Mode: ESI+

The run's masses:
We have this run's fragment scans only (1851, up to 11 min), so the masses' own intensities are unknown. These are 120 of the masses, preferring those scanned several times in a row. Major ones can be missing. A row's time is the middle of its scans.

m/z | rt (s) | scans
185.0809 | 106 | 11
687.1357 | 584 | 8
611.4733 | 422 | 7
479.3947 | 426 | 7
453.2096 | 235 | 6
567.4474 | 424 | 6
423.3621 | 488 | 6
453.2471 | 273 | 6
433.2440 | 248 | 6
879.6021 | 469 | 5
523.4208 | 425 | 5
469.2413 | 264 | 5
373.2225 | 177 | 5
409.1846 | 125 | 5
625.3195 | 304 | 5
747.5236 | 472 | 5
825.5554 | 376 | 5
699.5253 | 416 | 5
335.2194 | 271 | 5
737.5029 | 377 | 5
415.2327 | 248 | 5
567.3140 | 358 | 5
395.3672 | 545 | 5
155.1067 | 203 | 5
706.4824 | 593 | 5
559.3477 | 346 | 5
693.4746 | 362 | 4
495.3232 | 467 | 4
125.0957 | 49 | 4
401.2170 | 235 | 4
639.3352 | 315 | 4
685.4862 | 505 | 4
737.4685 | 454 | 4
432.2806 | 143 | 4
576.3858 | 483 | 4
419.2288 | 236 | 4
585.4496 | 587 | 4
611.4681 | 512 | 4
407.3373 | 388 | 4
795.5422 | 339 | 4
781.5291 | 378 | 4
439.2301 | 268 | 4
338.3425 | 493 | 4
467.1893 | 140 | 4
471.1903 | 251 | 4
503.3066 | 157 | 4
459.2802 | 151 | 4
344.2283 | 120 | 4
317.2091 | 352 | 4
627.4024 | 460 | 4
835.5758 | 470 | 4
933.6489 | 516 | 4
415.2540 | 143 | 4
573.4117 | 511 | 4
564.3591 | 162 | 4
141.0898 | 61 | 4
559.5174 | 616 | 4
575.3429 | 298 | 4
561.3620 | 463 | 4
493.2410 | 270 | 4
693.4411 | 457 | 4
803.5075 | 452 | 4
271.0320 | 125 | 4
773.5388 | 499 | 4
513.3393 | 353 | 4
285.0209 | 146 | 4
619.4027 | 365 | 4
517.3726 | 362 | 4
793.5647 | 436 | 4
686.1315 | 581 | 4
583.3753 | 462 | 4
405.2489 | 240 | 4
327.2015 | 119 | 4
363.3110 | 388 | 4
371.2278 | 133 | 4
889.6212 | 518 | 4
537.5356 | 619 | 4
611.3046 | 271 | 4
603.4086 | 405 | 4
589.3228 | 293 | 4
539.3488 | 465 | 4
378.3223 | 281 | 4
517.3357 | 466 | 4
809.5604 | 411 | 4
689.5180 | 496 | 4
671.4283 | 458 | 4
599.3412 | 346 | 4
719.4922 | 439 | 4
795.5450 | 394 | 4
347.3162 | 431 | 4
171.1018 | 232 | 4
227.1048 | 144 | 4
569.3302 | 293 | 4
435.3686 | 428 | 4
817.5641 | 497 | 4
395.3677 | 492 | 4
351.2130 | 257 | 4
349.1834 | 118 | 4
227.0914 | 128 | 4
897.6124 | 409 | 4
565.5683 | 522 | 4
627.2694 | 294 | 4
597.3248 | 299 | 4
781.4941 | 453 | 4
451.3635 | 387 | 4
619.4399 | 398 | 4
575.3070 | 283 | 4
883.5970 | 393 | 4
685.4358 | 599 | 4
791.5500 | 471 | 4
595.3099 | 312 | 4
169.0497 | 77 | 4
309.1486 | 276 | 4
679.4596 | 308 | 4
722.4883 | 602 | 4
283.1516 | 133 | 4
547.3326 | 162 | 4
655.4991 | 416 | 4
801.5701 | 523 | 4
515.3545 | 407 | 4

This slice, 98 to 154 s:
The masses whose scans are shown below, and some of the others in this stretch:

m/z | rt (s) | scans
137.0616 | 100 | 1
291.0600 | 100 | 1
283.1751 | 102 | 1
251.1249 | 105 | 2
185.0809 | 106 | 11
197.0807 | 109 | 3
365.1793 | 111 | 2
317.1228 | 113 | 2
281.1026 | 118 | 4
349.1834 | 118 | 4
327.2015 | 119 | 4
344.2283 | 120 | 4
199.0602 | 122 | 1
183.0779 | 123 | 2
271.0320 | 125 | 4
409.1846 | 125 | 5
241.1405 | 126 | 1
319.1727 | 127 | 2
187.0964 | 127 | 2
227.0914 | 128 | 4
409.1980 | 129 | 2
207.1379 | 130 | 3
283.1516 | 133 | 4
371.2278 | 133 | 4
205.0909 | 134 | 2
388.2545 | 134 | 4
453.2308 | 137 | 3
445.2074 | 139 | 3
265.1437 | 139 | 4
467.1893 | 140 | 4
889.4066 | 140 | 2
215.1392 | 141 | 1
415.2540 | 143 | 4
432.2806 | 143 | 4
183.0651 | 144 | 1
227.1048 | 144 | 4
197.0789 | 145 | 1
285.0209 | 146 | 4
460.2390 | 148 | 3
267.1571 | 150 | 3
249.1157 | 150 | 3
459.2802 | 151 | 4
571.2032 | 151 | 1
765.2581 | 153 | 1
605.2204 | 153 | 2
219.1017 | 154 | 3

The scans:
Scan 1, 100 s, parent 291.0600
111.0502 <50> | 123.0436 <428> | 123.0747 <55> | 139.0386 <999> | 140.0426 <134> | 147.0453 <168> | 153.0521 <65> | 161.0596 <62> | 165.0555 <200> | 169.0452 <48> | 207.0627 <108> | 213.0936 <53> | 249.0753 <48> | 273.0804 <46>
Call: Small ions: 139.0386 C7H7O3+.

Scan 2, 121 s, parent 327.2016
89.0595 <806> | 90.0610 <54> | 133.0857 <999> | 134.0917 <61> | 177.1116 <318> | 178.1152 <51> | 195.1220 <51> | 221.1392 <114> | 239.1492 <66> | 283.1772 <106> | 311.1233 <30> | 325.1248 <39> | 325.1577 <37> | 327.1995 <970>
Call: Best structure, with high confidence: heptaethylene glycol, OCCOCCOCCOCCOCCOCCOCCO (C14H30O8, [M+H]+). Class: Organooxygen compounds.
Assigned peaks:
  m/z 327.1995 C14H31O8+ precursor
  m/z 239.1492 C10H23O6+ (C4H8O2 lost)
  m/z 195.1220 C8H19O5+
  m/z 177.1116 C8H17O4+
  m/z 133.0857 C6H13O3+
  m/z 89.0595 C4H9O2+
Ranked candidates for C14H30O8 [M+H]+:
  heptaethylene glycol, OCCOCCOCCOCCOCCOCCOCCO: 0.94
  something else: 0.06

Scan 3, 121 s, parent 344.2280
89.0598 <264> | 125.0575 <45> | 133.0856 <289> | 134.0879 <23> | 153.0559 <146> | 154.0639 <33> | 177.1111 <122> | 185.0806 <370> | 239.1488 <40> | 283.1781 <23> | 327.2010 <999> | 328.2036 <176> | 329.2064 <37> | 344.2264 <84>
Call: Comes out with scan 2, and the two masses fit one molecule, C14H30O8, as [M+H]+ there and [M+NH4]+ here. Best structure, with high confidence: heptaethylene glycol, OCCOCCOCCOCCOCCOCCOCCO (C14H30O8, [M+NH4]+).
Assigned peaks:
  m/z 344.2264 C14H34NO8+ precursor
  m/z 327.2010 C14H31O8+ (NH3 lost)
  m/z 185.0806 C9H13O4+
  m/z 177.1111 C8H17O4+
  m/z 133.0856 C6H13O3+
  m/z 89.0598 C4H9O2+
Ranked candidates for C14H30O8 [M+NH4]+:
  heptaethylene glycol, OCCOCCOCCOCCOCCOCCOCCO: 0.94
  something else: 0.06

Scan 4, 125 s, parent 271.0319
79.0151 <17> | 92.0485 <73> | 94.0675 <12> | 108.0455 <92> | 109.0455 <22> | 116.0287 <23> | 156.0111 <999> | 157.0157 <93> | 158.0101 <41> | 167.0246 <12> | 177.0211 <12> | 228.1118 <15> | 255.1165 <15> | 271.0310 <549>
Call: [M+H]+, C9H10N4O2S2, Cc1nnc(NS(=O)(=O)c2ccc(N)cc2)s1, sulfamethizole [level 2] Isomers are not excluded.
Assigned peaks:
  m/z 271.0310 C9H11N4O2S2+ precursor
  m/z 156.0111 C6H6NO2S+
  m/z 92.0485 C6H6N+

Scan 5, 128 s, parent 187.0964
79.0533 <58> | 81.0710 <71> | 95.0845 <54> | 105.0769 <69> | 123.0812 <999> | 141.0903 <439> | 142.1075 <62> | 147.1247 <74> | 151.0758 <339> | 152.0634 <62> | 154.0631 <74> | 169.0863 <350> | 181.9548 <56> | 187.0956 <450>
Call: Likely formula C9H14O4 ([M+H]+, ion C9H15O4+). A better scan would help confirm this.
Assigned peaks:
  m/z 187.0956 C9H15O4+ precursor
  m/z 169.0863 C9H13O3+ (H2O lost)
  m/z 151.0758 C9H11O2+ (2 H2O lost)
  m/z 141.0903 C8H13O2+ (CH2O2 lost)
  m/z 123.0812 C8H11O+ (CH2O2 + H2O lost)
  m/z 95.0845 C7H11+ (C2H4O4 lost)
  m/z 79.0533 C6H7+

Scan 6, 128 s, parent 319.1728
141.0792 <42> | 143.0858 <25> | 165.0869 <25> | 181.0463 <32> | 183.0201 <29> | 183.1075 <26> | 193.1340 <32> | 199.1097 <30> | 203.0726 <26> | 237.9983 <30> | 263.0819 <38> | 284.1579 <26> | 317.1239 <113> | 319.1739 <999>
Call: Ion formula probably C13H28NaO7+. This ion alone may not settle the call.

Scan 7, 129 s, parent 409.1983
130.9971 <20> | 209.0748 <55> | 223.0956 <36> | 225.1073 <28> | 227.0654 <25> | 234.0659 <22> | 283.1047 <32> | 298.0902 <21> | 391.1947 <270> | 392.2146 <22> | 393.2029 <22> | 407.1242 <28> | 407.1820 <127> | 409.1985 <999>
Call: Ion formula probably C23H30NaO5+.

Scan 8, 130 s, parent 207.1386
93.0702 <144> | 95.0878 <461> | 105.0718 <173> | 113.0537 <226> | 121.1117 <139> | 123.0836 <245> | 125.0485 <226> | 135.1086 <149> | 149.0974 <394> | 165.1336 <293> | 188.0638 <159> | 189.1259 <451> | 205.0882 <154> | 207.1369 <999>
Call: The ion is C13H19O2+. A better scan would help confirm this.

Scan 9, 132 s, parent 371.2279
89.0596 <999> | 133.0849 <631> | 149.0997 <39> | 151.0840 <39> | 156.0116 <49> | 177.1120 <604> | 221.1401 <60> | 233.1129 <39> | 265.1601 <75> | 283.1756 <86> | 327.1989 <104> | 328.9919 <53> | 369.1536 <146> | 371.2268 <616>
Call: The ion is C16H35O9+. A better scan would help confirm this.
Assigned peaks:
  m/z 371.2268 C16H35O9+ precursor
  m/z 283.1756 C12H27O7+ (C4H8O2 lost)
  m/z 177.1120 C8H17O4+
  m/z 133.0849 C6H13O3+
  m/z 89.0596 C4H9O2+

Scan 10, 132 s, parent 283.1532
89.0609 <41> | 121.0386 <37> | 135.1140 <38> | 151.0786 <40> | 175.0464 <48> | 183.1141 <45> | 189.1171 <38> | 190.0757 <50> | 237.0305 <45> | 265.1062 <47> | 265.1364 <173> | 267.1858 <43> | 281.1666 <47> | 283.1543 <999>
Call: Ion formula probably C15H23O5+. A better scan would help confirm this.

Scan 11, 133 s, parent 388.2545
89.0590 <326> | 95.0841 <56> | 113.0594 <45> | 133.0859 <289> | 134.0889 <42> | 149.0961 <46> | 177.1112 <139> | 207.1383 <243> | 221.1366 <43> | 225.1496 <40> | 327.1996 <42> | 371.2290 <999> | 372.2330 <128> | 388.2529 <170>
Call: Ion formula probably C16H38NO9+. A better scan would help confirm this.

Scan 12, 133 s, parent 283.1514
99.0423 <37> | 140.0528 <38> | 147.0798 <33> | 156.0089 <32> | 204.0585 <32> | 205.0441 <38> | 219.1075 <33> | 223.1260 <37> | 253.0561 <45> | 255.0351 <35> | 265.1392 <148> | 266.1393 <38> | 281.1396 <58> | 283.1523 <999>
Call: Ion formula probably C13H24NaO5+. A better scan would help confirm this.

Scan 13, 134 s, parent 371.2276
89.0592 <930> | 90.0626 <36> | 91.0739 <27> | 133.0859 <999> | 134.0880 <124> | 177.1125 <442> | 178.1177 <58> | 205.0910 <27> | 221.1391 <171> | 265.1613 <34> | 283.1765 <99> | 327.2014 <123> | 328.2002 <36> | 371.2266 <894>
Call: Likely Octaethylene glycol, OCCOCCOCCOCCOCCOCCOCCOCCO (C16H34O9, [M+H]+). Class: Organooxygen compounds.
Assigned peaks:
  m/z 371.2266 C16H35O9+ precursor
  m/z 327.2014 C14H31O8+ (C2H4O lost)
  m/z 177.1125 C8H17O4+
  m/z 133.0859 C6H13O3+
  m/z 89.0592 C4H9O2+
Ranked candidates for C16H34O9 [M+H]+:
  Octaethylene glycol, OCCOCCOCCOCCOCCOCCOCCOCCO: 0.84
  something else: 0.16

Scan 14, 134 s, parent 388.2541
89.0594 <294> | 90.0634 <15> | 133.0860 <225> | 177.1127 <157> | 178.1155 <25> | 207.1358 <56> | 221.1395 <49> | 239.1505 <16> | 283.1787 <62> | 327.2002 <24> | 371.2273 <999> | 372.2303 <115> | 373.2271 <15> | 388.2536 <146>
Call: Elutes with scan 13, and together they fit one molecule, C16H34O9, as [M+H]+ there and [M+NH4]+ here. Best structure, with high confidence: Octaethylene glycol, OCCOCCOCCOCCOCCOCCOCCOCCO (C16H34O9, [M+NH4]+).
Assigned peaks:
  m/z 388.2536 C16H38NO9+ precursor
  m/z 371.2273 C16H35O9+ (NH3 lost)
  m/z 177.1127 C8H17O4+
  m/z 133.0860 C6H13O3+
  m/z 89.0594 C4H9O2+
Ranked candidates for C16H34O9 [M+NH4]+:
  Octaethylene glycol, OCCOCCOCCOCCOCCOCCOCCOCCO: 0.90
  something else: 0.10

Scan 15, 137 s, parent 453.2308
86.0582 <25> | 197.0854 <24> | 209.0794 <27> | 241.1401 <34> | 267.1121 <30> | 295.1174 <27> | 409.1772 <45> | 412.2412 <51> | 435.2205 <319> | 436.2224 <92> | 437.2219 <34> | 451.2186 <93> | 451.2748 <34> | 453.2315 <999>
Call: Precursor loses H2O to 435.2205.

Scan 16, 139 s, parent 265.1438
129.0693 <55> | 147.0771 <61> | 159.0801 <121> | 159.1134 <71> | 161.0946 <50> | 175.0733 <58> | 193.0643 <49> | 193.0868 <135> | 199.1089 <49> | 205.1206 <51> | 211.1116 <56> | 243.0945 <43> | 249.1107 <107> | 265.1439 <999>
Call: The ion is C15H21O4+.

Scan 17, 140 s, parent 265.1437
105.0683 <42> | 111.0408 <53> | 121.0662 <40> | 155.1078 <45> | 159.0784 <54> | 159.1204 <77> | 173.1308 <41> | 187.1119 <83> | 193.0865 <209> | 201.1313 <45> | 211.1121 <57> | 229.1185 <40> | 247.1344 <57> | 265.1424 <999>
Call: The ion is C15H21O4+.

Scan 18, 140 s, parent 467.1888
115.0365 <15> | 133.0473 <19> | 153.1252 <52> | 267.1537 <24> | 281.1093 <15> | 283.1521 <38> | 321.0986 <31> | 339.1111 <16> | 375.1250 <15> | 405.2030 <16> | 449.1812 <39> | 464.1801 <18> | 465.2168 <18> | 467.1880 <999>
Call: Ion formula probably C21H32NaO10+. A better scan would help confirm this.

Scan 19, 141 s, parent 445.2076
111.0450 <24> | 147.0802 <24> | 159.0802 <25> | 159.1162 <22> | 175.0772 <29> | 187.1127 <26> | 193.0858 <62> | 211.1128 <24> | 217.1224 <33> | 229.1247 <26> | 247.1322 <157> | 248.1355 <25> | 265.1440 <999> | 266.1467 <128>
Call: Level 2: C21H32O10 | [M+H]+ | CC(C=CC1(O)C2(C)COC1(C)CC(OC1OC(CO)C(O)C(O)C1O)C2)=CC(=O)O Stereochemistry is not determined.
Assigned peaks:
  m/z 265.1440 C15H21O4+
  m/z 247.1322 C15H19O3+
  m/z 217.1224 C14H17O2+
  m/z 193.0858 C11H13O3+

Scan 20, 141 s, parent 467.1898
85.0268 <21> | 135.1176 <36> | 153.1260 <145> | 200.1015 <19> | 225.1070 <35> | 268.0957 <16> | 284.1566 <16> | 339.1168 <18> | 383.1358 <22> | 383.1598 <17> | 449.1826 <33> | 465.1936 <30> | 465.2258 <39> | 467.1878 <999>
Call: Appears at about the same time as scan 19, and the two masses fit one molecule, C21H32O10, as [M+H]+ there and [M+Na]+ here. The ion is then C21H32NaO10+.

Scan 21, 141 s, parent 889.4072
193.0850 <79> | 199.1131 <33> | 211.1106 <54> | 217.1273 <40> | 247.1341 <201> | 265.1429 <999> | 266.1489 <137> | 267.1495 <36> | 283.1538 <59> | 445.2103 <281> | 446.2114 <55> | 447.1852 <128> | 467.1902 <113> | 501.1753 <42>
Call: Comes out with scan 19, and together they fit one molecule, C21H32O10, as [M+H]+ there and [2M+H]+ here. The ion is then C42H65O20+.
Assigned peaks:
  m/z 467.1902 C23H31O10+
  m/z 447.1852 C20H31O11+
  m/z 283.1538 C15H23O5+
  m/z 265.1429 C15H21O4+
  m/z 211.1106 C15H15O+
  m/z 193.0850 C11H13O3+

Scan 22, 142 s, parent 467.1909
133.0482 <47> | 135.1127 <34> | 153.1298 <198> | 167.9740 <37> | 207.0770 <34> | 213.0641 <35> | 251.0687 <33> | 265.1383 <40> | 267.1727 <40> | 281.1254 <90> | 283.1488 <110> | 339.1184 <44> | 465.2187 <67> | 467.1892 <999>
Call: Appears at about the same time as scan 19, and together they fit one molecule, C21H32O10, as [M+H]+ there and [M+Na]+ here. That would make the ion C21H32NaO10+.

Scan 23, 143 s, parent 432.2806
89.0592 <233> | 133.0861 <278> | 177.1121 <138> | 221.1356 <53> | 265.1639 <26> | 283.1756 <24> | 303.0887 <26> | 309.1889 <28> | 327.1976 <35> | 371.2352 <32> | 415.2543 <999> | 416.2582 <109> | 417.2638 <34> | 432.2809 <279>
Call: Likely Nonaethylene glycol, OCCOCCOCCOCCOCCOCCOCCOCCOCCO (C18H38O10, [M+NH4]+).
Assigned peaks:
  m/z 432.2809 C18H42NO10+ precursor
  m/z 415.2543 C18H39O10+ (NH3 lost)
  m/z 177.1121 C8H17O4+
  m/z 133.0861 C6H13O3+
  m/z 89.0592 C4H9O2+
Ranked candidates for C18H38O10 [M+NH4]+:
  Nonaethylene glycol, OCCOCCOCCOCCOCCOCCOCCOCCOCCO: 0.87
  something else: 0.13

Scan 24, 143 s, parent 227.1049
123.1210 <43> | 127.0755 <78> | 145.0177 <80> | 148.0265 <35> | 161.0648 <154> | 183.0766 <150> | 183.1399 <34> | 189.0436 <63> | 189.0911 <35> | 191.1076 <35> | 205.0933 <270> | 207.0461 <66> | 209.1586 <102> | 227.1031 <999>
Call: Small ions: 127.0755 C7H11O2+.

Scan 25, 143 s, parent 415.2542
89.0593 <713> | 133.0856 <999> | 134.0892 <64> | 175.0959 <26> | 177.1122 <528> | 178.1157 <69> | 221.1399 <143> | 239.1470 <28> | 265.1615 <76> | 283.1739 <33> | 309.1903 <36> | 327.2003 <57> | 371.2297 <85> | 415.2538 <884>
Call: Elutes with scan 23, and the two masses fit one molecule, C18H38O10, as [M+NH4]+ there and [M+H]+ here. Neutral formula C18H38O10 ([M+H]+); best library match Nonaethylene glycol, SMILES OCCOCCOCCOCCOCCOCCOCCOCCOCCO.
Assigned peaks:
  m/z 415.2538 C18H39O10+ precursor
  m/z 327.2003 C14H31O8+ (C4H8O2 lost)
  m/z 309.1903 C14H29O7+
  m/z 283.1739 C12H27O7+
  m/z 177.1122 C8H17O4+
  m/z 175.0959 C8H15O4+
  m/z 133.0856 C6H13O3+
  m/z 89.0593 C4H9O2+

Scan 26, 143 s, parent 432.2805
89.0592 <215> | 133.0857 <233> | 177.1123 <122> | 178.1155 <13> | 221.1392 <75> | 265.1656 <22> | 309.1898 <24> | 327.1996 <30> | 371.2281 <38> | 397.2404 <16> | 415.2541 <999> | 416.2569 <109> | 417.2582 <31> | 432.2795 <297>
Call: Likely Nonaethylene glycol, OCCOCCOCCOCCOCCOCCOCCOCCOCCO (C18H38O10, [M+NH4]+).
Assigned peaks:
  m/z 432.2795 C18H42NO10+ precursor
  m/z 415.2541 C18H39O10+ (NH3 lost)
  m/z 177.1123 C8H17O4+
  m/z 133.0857 C6H13O3+
  m/z 89.0592 C4H9O2+
Ranked candidates for C18H38O10 [M+NH4]+:
  Nonaethylene glycol, OCCOCCOCCOCCOCCOCCOCCOCCOCCO: 0.87
  something else: 0.13

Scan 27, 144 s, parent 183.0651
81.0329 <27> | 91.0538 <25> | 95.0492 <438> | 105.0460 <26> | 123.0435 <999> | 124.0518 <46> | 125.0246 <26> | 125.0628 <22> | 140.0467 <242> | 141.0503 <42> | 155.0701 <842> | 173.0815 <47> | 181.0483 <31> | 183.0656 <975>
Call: Neutral formula C9H10O4 ([M+H]+); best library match Syringaldehyde, SMILES COc1cc(C=O)cc(OC)c1O.
Assigned peaks:
  m/z 183.0656 C9H11O4+ precursor
  m/z 155.0701 C8H11O3+ (CO lost)
  m/z 140.0467 C7H8O3+•
  m/z 123.0435 C7H7O2+ (C2H4O2 lost)
  m/z 95.0492 C6H7O+ (C3H4O3 lost)
  m/z 91.0538 C7H7+ benzyl/tropylium
  m/z 81.0329 C5H5O+

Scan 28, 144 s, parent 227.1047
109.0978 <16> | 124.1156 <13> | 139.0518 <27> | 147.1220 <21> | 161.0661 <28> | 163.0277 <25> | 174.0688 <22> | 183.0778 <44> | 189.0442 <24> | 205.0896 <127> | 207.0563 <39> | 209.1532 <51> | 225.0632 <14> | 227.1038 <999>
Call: Unknown.

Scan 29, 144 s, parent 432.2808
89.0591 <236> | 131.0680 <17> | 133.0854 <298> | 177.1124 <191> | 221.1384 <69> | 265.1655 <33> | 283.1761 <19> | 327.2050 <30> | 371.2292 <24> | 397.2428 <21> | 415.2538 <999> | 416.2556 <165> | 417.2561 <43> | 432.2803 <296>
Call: Likely Nonaethylene glycol, OCCOCCOCCOCCOCCOCCOCCOCCOCCO (C18H38O10, [M+NH4]+).
Assigned peaks:
  m/z 432.2803 C18H42NO10+ precursor
  m/z 415.2538 C18H39O10+ (NH3 lost)
  m/z 221.1384 C10H21O5+
  m/z 177.1124 C8H17O4+
  m/z 133.0854 C6H13O3+
  m/z 89.0591 C4H9O2+
Ranked candidates for C18H38O10 [M+NH4]+:
  Nonaethylene glycol, OCCOCCOCCOCCOCCOCCOCCOCCOCCO: 0.87
  something else: 0.13

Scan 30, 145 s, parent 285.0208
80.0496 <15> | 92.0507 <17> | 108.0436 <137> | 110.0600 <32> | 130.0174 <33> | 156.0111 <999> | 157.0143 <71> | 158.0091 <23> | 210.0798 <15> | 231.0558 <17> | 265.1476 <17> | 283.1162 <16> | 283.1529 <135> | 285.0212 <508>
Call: Sulfachloropyridazine, C10H9ClN4O2S, [M+H]+, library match (level 2). SMILES Nc1ccc(S(=O)(=O)Nc2ccc(Cl)nn2)cc1 Ambiguous: Sulfaclozine (Nc1ccc(S(=O)(=O)Nc2cncc(Cl)n2)cc1) fits too.
Assigned peaks:
  m/z 285.0212 C10H10ClN4O2S+ precursor
  m/z 156.0111 C6H6NO2S+
  m/z 130.0174 C4H5ClN3+
  m/z 110.0600 C6H8NO+
  m/z 108.0436 C6H6NO+

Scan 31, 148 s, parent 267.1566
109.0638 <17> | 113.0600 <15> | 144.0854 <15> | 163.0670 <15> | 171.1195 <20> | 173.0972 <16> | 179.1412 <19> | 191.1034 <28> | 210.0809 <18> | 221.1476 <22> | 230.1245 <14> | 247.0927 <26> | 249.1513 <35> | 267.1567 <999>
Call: Ion formula probably C13H24NaO4+. A better scan would help confirm this.

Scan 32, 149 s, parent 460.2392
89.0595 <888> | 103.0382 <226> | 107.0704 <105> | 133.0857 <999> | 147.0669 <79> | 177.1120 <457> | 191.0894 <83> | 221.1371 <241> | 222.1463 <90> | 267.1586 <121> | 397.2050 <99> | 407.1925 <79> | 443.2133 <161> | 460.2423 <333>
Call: Ion formula probably C18H38NO12+.
Assigned peaks:
  m/z 460.2423 C18H38NO12+ precursor
  m/z 443.2133 C18H35O12+ (NH3 lost)
  m/z 407.1925 C18H31O10+ (2 H2O + NH3 lost)
  m/z 397.2050 C17H33O10+ (CH5NO2 lost)
  m/z 267.1586 C15H23O4+
  m/z 221.1371 C10H21O5+
  m/z 177.1120 C8H17O4+
  m/z 133.0857 C6H13O3+
  m/z 107.0704 C4H11O3+
  m/z 103.0382 C4H7O3+
  m/z 89.0595 C4H9O2+
Ranked candidates for C18H34O12 [M+NH4]+:
  bis[2-[2-[2-(2-hydroxyethoxy)ethoxy]ethoxy]ethyl], O=C(OCCOCCOCCOCCO)C(=O)OCCOCCOCCOCCO: 0.39
  something else: 0.61

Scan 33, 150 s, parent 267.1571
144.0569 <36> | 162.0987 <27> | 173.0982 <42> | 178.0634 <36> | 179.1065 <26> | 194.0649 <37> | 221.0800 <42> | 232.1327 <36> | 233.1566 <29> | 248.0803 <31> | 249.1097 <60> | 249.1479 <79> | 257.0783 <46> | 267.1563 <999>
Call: Ion formula probably C13H24NaO4+. A better scan would help confirm this.

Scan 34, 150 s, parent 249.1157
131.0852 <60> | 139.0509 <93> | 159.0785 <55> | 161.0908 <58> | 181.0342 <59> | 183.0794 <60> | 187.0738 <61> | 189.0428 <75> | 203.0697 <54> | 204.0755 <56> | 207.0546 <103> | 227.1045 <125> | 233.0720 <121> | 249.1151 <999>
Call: Small ions: 131.0852 C10H11+.

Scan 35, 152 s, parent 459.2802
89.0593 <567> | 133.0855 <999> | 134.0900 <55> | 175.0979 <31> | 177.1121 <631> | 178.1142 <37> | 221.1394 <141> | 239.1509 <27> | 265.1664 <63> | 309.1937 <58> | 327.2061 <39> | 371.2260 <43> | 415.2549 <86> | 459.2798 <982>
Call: Putatively decaethylene glycol (C20H42O11, [M+H]+): OCCOCCOCCOCCOCCOCCOCCOCCOCCOCCO.
Assigned peaks:
  m/z 459.2798 C20H43O11+ precursor
  m/z 415.2549 C18H39O10+ (C2H4O lost)
  m/z 371.2260 C16H35O9+ (C4H8O2 lost)
  m/z 177.1121 C8H17O4+
  m/z 133.0855 C6H13O3+
  m/z 89.0593 C4H9O2+

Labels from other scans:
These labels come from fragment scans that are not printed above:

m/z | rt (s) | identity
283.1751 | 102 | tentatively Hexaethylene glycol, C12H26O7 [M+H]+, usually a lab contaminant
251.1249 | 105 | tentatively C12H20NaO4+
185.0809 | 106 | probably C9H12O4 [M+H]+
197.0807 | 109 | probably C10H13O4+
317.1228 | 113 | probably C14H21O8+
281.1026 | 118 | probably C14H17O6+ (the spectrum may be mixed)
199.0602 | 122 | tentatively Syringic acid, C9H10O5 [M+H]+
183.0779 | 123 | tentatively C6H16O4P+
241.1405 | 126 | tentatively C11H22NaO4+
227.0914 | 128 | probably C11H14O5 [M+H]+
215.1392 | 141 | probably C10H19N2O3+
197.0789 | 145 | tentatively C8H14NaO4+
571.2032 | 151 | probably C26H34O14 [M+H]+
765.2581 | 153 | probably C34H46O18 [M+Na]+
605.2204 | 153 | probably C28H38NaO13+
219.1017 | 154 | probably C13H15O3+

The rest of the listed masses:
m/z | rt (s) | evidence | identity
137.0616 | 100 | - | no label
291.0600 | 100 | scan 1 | no label
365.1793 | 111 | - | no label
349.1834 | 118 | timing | probably [M+Na]+ of the molecule that gives 327.2015 (heptaethylene glycol), usually a lab contaminant
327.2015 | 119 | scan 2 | heptaethylene glycol, C14H30O8 [M+H]+, usually a lab contaminant
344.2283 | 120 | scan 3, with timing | probably [M+NH4]+ of the molecule that gives 327.2015 (heptaethylene glycol), usually a lab contaminant
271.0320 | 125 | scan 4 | putatively sulfamethizole, C9H10N4O2S2 [M+H]+, often an added standard
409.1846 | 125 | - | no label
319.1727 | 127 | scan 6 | tentatively C13H28NaO7+
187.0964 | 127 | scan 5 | probably C9H14O4 [M+H]+
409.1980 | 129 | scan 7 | tentatively C23H30NaO5+
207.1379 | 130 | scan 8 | probably C13H19O2+
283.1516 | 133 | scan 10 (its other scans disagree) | tentatively C15H23O5+
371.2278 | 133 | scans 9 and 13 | likely Octaethylene glycol, C16H34O9 [M+H]+, usually a lab contaminant
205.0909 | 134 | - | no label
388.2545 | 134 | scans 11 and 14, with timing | probably [M+NH4]+ of the molecule that gives 371.2278 (likely Octaethylene glycol), usually a lab contaminant
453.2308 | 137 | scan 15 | no label
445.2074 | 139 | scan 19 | putatively CC(C=CC1(O)C2(C)COC1(C)CC(OC1OC(CO)C(O)C(O)C1O)C2)=CC(=O)O or an isomer, C21H32O10 [M+H]+
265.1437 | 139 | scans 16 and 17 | probably C15H21O4+
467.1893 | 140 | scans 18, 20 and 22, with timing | probably [M+Na]+ of the molecule that gives 445.2074 (C21H32O10)
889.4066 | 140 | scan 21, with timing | probably [2M+H]+ of the molecule that gives 445.2074 (C21H32O10)
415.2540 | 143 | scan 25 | putatively Nonaethylene glycol, C18H38O10 [M+H]+, usually a lab contaminant
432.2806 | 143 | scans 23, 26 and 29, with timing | probably [M+NH4]+ of the molecule that gives 415.2540 (putatively Nonaethylene glycol), usually a lab contaminant
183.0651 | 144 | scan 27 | putatively Syringaldehyde, C9H10O4 [M+H]+
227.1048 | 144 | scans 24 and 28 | no label
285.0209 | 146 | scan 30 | putatively Sulfachloropyridazine or an isomer, C10H9ClN4O2S [M+H]+, often an added standard
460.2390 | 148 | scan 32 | tentatively C18H38NO12+
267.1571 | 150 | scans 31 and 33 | tentatively C13H24NaO4+
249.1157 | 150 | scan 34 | no label
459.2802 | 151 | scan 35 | putatively decaethylene glycol, C20H42O11 [M+H]+, usually a lab contaminant

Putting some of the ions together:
- At 119 s, 3 masses probably come from one molecule, heptaethylene glycol (C14H30O8), usually a lab contaminant: 327.2015 [M+H]+, 349.1834 [M+Na]+ and 344.2283 [M+NH4]+.
- At 133 s, 2 masses probably come from one molecule, likely Octaethylene glycol (C16H34O9), usually a lab contaminant: 371.2278 [M+H]+ and 388.2545 [M+NH4]+.
- At 139 s, 3 masses probably come from one molecule, putatively CC(C=CC1(O)C2(C)COC1(C)CC(OC1OC(CO)C(O)C(O)C1O)C2)=CC(=O)O or an isomer (C21H32O10): 445.2074 [M+H]+, 467.1893 [M+Na]+ and 889.4066 [2M+H]+.
- At 143 s, 2 masses probably come from one molecule, putatively Nonaethylene glycol (C18H38O10), usually a lab contaminant: 415.2540 [M+H]+ and 432.2806 [M+NH4]+.